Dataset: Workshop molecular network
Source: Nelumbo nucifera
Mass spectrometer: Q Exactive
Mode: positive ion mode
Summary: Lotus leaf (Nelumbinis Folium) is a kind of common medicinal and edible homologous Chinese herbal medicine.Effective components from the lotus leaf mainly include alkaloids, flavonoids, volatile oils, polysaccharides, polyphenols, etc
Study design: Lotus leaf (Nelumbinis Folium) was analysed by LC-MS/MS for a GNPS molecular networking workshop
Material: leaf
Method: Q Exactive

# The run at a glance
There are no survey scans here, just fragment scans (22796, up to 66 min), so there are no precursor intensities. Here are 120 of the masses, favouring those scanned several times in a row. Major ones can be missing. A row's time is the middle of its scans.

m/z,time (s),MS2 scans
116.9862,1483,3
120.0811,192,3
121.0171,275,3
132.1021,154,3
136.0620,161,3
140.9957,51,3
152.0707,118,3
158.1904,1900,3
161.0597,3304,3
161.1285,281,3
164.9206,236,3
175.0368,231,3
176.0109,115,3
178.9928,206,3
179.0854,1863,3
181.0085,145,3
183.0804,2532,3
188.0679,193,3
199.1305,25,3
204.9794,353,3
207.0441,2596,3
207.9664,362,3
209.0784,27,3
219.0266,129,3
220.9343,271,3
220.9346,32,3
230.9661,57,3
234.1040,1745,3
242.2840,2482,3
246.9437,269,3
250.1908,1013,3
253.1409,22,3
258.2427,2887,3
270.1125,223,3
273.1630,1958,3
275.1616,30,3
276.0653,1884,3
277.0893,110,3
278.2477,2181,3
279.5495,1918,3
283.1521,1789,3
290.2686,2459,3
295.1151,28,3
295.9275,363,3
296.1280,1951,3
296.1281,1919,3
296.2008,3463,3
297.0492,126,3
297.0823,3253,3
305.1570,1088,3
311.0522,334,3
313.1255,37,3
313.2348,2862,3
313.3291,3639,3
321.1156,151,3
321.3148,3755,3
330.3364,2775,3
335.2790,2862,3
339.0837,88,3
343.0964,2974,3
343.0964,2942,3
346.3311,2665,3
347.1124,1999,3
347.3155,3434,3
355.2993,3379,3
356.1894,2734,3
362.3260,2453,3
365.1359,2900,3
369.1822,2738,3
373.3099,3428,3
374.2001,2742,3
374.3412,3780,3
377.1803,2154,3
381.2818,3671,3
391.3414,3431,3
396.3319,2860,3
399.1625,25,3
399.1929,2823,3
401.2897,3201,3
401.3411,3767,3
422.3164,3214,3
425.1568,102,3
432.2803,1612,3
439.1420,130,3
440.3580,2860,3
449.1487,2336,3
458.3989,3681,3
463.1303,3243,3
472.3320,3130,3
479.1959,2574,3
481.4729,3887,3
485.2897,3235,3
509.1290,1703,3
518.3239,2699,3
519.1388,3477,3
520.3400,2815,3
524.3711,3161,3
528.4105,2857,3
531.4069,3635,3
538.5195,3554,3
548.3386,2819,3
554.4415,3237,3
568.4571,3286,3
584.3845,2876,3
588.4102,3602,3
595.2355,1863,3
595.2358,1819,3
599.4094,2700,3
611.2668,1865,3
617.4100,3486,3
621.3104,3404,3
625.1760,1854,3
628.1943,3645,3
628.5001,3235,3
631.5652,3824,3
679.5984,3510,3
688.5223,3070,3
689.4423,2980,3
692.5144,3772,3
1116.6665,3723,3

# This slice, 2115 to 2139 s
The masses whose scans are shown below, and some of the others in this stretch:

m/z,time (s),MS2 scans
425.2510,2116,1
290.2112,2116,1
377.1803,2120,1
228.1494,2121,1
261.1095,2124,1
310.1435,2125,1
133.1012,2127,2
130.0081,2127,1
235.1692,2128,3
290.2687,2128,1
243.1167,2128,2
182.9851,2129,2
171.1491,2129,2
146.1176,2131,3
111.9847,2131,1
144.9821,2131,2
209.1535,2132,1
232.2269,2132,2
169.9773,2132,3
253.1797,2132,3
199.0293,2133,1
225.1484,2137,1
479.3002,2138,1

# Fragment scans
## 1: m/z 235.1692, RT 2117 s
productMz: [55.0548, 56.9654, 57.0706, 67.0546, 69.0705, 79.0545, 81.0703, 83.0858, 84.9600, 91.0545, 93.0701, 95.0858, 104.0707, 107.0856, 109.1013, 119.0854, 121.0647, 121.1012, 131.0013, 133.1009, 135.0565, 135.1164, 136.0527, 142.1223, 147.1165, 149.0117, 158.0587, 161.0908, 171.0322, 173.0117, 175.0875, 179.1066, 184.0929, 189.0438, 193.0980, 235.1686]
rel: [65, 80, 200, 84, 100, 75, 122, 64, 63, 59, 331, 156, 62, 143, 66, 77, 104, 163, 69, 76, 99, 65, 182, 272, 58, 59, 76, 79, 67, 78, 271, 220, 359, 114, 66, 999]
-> Ion C15H23O2+, likely [M+H]+ of C15H22O2; structure open.
Assigned peaks:
- 235.1686 = C15H23O2+ precursor
- 179.1066 = C11H15O2+ (C4H8 lost)
- 147.1165 = C11H15+ (C4H8O2 lost)
- 136.0527 = C8H8O2+•
- 135.1164 = C10H15+ (C5H8O2 lost)
- 133.1009 = C10H13+ (C5H10O2 lost)
- 121.1012 = C9H13+ (C6H10O2 lost)
- 121.0647 = C8H9O+ (C7H14O lost)
- 119.0854 = C9H11+ (C6H12O2 lost)
- 109.1013 = C8H13+ (C7H10O2 lost)
- 107.0856 = C8H11+ (C7H12O2 lost)
- 95.0858 = C7H11+ (C8H12O2 lost)
- 93.0701 = C7H9+ (C8H14O2 lost)
- 91.0545 = C7H7+ (C8H16O2 lost)
- 83.0858 = C6H11+ (C9H12O2 lost)
- 81.0703 = C6H9+ (C9H14O2 lost)
- 79.0545 = C6H7+ (C9H16O2 lost)
- 69.0705 = C5H9+ (C10H14O2 lost)
- 67.0546 = C5H7+ (C10H16O2 lost)
- 57.0706 = C4H9+ (C11H14O2 lost)
- 55.0548 = C4H7+ (C11H16O2 lost)

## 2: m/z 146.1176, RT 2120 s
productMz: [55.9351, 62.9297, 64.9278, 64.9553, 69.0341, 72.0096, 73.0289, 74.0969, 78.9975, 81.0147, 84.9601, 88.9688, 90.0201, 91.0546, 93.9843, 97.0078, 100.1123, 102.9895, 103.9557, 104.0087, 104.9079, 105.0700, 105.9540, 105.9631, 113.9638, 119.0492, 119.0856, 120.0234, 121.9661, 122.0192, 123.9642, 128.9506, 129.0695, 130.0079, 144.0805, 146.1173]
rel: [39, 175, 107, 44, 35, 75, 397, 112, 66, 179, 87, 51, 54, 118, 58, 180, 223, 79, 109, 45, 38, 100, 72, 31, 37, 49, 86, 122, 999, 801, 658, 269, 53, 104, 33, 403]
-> Tentative composition C7H16NO2+. Much of the strong signal is not assigned to this ion.

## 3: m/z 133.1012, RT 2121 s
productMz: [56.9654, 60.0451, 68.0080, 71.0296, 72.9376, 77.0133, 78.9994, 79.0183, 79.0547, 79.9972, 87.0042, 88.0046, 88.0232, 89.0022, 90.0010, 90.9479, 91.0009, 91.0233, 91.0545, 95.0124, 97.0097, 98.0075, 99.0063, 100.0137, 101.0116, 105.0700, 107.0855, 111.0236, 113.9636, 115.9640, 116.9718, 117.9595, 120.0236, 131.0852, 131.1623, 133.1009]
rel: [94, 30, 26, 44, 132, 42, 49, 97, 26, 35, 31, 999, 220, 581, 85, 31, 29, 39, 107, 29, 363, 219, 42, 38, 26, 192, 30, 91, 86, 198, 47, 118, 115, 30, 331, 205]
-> Tentative composition C10H13+. The call may need more than this one scan. Much of the strong signal is not assigned to this ion.

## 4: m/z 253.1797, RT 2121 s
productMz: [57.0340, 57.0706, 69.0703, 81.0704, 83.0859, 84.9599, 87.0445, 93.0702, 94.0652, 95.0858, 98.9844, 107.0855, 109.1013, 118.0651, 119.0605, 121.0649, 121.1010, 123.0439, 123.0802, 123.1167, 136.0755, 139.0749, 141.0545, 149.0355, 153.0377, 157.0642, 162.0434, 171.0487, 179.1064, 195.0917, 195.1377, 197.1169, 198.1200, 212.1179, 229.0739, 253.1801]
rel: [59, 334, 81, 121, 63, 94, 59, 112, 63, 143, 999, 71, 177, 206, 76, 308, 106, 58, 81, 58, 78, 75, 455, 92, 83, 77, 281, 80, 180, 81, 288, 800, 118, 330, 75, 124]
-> Ion C15H25O3+, likely [M+H]+ of C15H24O3; structure open.
Assigned peaks:
- 253.1801 = C15H25O3+ precursor
- 197.1169 = C11H17O3+ (C4H8 lost)
- 195.1377 = C12H19O2+ (C3H6O lost)
- 179.1064 = C11H15O2+ (C4H10O lost)
- 141.0545 = C7H9O3+ (C8H16 lost)
- 139.0749 = C8H11O2+ (C7H14O lost)
- 123.1167 = C9H15+ (C6H10O3 lost)
- 123.0802 = C8H11O+ (C7H14O2 lost)
- 123.0439 = C7H7O2+ (C8H18O lost)
- 121.1010 = C9H13+ (C6H12O3 lost)
- 121.0649 = C8H9O+ (C7H16O2 lost)
- 109.1013 = C8H13+ (C7H12O3 lost)
- 107.0855 = C8H11+ (C7H14O3 lost)
- 95.0858 = C7H11+ (C8H14O3 lost)
- 93.0702 = C7H9+ (C8H16O3 lost)
- 87.0445 = C4H7O2+ (C11H18O lost)
- 83.0859 = C6H11+ (C9H14O3 lost)
- 81.0704 = C6H9+ (C9H16O3 lost)
- 69.0703 = C5H9+ (C10H16O3 lost)
- 57.0706 = C4H9+ (C11H16O3 lost)
- 57.0340 = C3H5O+ (C12H20O2 lost)

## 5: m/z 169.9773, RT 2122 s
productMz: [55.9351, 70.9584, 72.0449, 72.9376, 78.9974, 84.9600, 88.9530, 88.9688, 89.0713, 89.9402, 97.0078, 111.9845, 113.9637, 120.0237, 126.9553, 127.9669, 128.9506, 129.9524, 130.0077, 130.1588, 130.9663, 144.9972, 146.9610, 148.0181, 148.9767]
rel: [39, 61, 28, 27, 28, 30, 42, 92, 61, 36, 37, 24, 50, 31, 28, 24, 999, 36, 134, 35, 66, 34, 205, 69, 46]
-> Likely inorganic or metal-containing ion.

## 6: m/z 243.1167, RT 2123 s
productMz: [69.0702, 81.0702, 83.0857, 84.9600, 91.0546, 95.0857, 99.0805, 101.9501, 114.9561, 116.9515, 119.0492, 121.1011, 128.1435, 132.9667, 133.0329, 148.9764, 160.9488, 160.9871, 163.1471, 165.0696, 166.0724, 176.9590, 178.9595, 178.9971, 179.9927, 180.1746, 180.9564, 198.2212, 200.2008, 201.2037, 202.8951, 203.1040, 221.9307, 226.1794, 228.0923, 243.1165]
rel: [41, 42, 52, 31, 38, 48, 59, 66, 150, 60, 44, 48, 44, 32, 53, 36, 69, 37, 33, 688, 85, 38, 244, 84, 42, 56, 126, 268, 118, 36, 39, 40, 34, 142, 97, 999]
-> Tentative composition C19H15+.

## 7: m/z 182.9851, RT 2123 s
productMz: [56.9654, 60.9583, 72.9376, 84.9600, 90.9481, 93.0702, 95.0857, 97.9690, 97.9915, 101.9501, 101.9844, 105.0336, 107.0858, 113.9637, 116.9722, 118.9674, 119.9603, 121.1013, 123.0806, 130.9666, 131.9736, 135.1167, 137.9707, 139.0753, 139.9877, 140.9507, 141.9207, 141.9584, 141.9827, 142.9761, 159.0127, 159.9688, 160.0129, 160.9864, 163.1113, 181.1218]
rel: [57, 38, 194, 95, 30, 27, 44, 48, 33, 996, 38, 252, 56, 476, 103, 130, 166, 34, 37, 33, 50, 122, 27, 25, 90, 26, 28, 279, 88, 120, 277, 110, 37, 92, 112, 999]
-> Likely inorganic or metal-containing ion.

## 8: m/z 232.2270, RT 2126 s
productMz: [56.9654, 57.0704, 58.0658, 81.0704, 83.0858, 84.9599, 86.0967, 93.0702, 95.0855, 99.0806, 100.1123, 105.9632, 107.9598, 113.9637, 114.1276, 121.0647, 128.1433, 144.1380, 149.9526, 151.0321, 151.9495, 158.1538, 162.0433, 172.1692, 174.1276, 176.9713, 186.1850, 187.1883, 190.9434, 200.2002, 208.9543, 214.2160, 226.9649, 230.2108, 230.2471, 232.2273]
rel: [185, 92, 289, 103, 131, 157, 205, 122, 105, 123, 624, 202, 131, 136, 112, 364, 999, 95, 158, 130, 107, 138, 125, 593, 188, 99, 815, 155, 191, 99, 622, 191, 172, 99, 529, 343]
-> Tentative composition C13H30NO2+.
Assigned peaks:
- 232.2273 = C13H30NO2+ precursor
- 214.2160 = C13H28NO+ (H2O lost)
- 200.2002 = C12H26NO+ (CH4O lost)
- 186.1850 = C11H24NO+ (C2H6O lost)
- 172.1692 = C10H22NO+ (C3H8O lost)
- 158.1538 = C9H20NO+ (C4H10O lost)
- 144.1380 = C8H18NO+ (C5H12O lost)
- 128.1433 = C8H18N+ (C5H12O2 lost)
- 114.1276 = C7H16N+ (C6H14O2 lost)
- 100.1123 = C6H14N+ (C7H16O2 lost)
- 99.0806 = C6H11O+
- 95.0855 = C7H11+
- 93.0702 = C7H9+
- 86.0967 = C5H12N+ (C8H18O2 lost)
- 83.0858 = C6H11+
- 81.0704 = C6H9+
- 58.0658 = C3H8N+ (C10H22O2 lost)
- 57.0704 = C4H9+ (C9H21NO2 lost)

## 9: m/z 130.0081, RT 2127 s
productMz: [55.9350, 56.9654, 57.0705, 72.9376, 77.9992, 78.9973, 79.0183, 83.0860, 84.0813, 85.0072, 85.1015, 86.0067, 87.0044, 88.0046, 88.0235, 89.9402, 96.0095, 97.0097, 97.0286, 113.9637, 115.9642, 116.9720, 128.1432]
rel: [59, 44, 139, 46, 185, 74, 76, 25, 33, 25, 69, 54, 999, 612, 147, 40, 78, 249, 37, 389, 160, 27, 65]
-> Unassigned.

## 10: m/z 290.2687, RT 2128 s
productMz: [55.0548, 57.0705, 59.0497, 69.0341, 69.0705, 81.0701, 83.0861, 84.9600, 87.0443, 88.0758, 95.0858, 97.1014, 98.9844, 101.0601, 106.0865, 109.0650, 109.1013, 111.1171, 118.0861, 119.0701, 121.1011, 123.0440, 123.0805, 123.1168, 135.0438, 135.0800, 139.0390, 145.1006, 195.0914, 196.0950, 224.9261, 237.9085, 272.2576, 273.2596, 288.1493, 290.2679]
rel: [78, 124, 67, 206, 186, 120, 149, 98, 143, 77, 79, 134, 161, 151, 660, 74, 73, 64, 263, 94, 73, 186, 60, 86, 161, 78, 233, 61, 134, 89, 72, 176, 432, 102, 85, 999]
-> Tentative composition C16H36NO3+.
Assigned peaks:
- 290.2679 = C16H36NO3+ precursor
- 123.1168 = C9H15+
- 123.0805 = C8H11O+
- 121.1011 = C9H13+
- 119.0701 = C5H11O3+ (C11H25N lost)
- 118.0861 = C5H12NO2+ (C11H24O lost)
- 111.1171 = C8H15+
- 109.1013 = C8H13+
- 109.0650 = C7H9O+
- 106.0865 = C4H12NO2+ (C12H24O lost)
- 101.0601 = C5H9O2+
- 97.1014 = C7H13+
- 95.0858 = C7H11+
- 88.0758 = C4H10NO+
- 87.0443 = C4H7O2+
- 83.0861 = C6H11+
- 81.0701 = C6H9+
- 69.0705 = C5H9+
- 69.0341 = C4H5O+
- 59.0497 = C3H7O+
- 57.0705 = C4H9+
- 55.0548 = C4H7+

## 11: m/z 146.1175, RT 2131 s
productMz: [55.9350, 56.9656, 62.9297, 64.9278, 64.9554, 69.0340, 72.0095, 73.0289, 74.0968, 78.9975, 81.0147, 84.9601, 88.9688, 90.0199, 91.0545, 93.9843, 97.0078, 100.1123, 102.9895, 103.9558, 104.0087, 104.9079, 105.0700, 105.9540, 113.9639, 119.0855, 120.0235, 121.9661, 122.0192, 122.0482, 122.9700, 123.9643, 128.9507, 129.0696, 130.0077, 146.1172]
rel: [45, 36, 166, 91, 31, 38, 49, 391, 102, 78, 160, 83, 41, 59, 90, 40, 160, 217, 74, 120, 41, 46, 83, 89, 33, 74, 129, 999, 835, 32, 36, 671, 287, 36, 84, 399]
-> Tentative composition C7H16NO2+. Much of the strong signal is not assigned to this ion.

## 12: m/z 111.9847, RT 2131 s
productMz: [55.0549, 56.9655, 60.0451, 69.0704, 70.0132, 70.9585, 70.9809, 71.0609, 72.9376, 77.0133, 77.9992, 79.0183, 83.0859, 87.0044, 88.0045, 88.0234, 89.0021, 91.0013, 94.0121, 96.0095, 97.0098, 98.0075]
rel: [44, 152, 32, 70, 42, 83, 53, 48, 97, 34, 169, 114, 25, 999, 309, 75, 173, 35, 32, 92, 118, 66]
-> Not annotated.

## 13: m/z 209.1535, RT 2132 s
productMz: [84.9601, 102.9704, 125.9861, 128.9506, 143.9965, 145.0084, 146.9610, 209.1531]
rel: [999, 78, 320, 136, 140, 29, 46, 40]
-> Tentative composition C13H21O2+. The call may need more than this one scan. Much of the strong signal is not assigned to this ion.

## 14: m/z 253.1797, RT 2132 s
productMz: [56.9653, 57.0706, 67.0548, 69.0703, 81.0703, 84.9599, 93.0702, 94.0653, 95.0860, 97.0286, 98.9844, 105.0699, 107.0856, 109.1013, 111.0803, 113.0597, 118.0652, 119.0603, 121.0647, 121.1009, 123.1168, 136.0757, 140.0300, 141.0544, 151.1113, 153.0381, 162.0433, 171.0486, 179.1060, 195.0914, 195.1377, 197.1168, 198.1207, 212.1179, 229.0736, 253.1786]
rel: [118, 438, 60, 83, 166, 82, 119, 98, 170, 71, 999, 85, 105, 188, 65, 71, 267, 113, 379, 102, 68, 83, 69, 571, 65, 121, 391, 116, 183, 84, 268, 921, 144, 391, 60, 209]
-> Ion C15H25O3+, likely [M+H]+ of C15H24O3; structure open.
Assigned peaks:
- 253.1786 = C15H25O3+ precursor
- 197.1168 = C11H17O3+ (C4H8 lost)
- 195.1377 = C12H19O2+ (C3H6O lost)
- 179.1060 = C11H15O2+ (C4H10O lost)
- 151.1113 = C10H15O+ (C5H10O2 lost)
- 141.0544 = C7H9O3+ (C8H16 lost)
- 123.1168 = C9H15+ (C6H10O3 lost)
- 121.1009 = C9H13+ (C6H12O3 lost)
- 121.0647 = C8H9O+ (C7H16O2 lost)
- 113.0597 = C6H9O2+ (C9H16O lost)
- 111.0803 = C7H11O+ (C8H14O2 lost)
- 109.1013 = C8H13+ (C7H12O3 lost)
- 107.0856 = C8H11+ (C7H14O3 lost)
- 105.0699 = C8H9+ (C7H16O3 lost)
- 97.0286 = C5H5O2+ (C10H20O lost)
- 95.0860 = C7H11+ (C8H14O3 lost)
- 93.0702 = C7H9+ (C8H16O3 lost)
- 81.0703 = C6H9+ (C9H16O3 lost)
- 69.0703 = C5H9+ (C10H16O3 lost)
- 67.0548 = C5H7+ (C10H18O3 lost)
- 57.0706 = C4H9+ (C11H16O3 lost)

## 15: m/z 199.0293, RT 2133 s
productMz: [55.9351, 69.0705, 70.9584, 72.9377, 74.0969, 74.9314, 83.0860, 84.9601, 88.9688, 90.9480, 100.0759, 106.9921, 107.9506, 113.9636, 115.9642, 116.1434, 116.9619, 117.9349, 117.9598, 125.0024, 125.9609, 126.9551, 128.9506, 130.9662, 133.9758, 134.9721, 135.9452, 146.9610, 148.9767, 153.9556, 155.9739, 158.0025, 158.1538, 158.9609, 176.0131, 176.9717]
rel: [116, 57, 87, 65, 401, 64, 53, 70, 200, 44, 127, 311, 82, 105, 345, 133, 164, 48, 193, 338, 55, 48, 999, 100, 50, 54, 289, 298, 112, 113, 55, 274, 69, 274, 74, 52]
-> Likely inorganic or metal-containing ion.

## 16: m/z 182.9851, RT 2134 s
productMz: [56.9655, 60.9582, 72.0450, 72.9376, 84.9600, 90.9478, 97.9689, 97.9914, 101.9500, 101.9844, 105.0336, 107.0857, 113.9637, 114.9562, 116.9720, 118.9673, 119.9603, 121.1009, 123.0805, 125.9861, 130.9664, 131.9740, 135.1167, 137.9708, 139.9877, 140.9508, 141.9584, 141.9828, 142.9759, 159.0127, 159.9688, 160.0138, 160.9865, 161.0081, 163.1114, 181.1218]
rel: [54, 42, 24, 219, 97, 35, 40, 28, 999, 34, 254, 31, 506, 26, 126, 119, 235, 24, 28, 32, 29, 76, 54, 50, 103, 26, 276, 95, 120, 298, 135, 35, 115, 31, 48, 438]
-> Likely inorganic or metal-containing ion.

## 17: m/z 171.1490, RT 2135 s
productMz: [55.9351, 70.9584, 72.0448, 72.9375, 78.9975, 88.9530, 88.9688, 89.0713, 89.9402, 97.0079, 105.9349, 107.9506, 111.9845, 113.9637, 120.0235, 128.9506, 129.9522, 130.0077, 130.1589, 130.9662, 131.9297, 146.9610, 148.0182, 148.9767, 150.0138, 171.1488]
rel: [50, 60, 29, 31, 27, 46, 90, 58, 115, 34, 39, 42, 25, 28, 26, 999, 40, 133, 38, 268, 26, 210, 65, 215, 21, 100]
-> Tentative composition C9H19N2O+. The call may need more than this one scan. Much of the strong signal is not assigned to this ion.

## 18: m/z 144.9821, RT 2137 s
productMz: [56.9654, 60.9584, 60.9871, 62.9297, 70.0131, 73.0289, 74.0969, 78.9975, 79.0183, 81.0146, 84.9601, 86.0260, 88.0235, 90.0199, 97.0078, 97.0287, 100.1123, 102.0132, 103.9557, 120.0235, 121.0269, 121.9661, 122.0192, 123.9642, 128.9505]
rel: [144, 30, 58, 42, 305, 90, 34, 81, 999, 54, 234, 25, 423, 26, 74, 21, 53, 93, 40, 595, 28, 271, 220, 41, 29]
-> Precursor loses C2H4O2 to 84.9601.

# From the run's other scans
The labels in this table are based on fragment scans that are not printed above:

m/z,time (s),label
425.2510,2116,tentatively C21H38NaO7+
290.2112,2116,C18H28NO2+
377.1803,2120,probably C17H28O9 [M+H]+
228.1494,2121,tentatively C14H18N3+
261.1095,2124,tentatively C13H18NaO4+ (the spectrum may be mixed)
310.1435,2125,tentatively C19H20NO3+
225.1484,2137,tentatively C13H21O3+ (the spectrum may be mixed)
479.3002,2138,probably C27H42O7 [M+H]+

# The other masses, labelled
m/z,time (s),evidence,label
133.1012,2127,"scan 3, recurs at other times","tentatively C10H13+ (the spectrum may be mixed) (perhaps background, or a peak's tail)"
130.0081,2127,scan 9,not assigned
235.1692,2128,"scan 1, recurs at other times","probably C15H22O2 [M+H]+ (perhaps background, or a peak's tail)"
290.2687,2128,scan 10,tentatively C16H36NO3+
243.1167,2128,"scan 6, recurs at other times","tentatively C19H15+ (perhaps background, or a peak's tail)"
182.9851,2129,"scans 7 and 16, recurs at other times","probably an inorganic or metal-containing ion (perhaps background, or a peak's tail)"
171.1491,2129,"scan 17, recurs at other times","tentatively C9H19N2O+ (the spectrum may be mixed) (perhaps background, or a peak's tail)"
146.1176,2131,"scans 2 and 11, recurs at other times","tentatively C7H16NO2+ (the spectrum may be mixed) (perhaps background, or a peak's tail)"
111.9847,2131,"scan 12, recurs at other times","not assigned (perhaps background, or a peak's tail)"
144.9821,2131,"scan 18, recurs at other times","not assigned (perhaps background, or a peak's tail)"
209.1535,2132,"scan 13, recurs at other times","tentatively C13H21O2+ (the spectrum may be mixed) (perhaps background, or a peak's tail)"
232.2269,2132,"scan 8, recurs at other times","tentatively C13H30NO2+ (perhaps background, or a peak's tail)"
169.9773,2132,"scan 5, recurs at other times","probably an inorganic or metal-containing ion (perhaps background, or a peak's tail)"
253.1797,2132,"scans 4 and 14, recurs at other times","probably C15H24O3 [M+H]+ (perhaps background, or a peak's tail)"
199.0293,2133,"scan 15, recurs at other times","probably an inorganic or metal-containing ion (perhaps background, or a peak's tail)"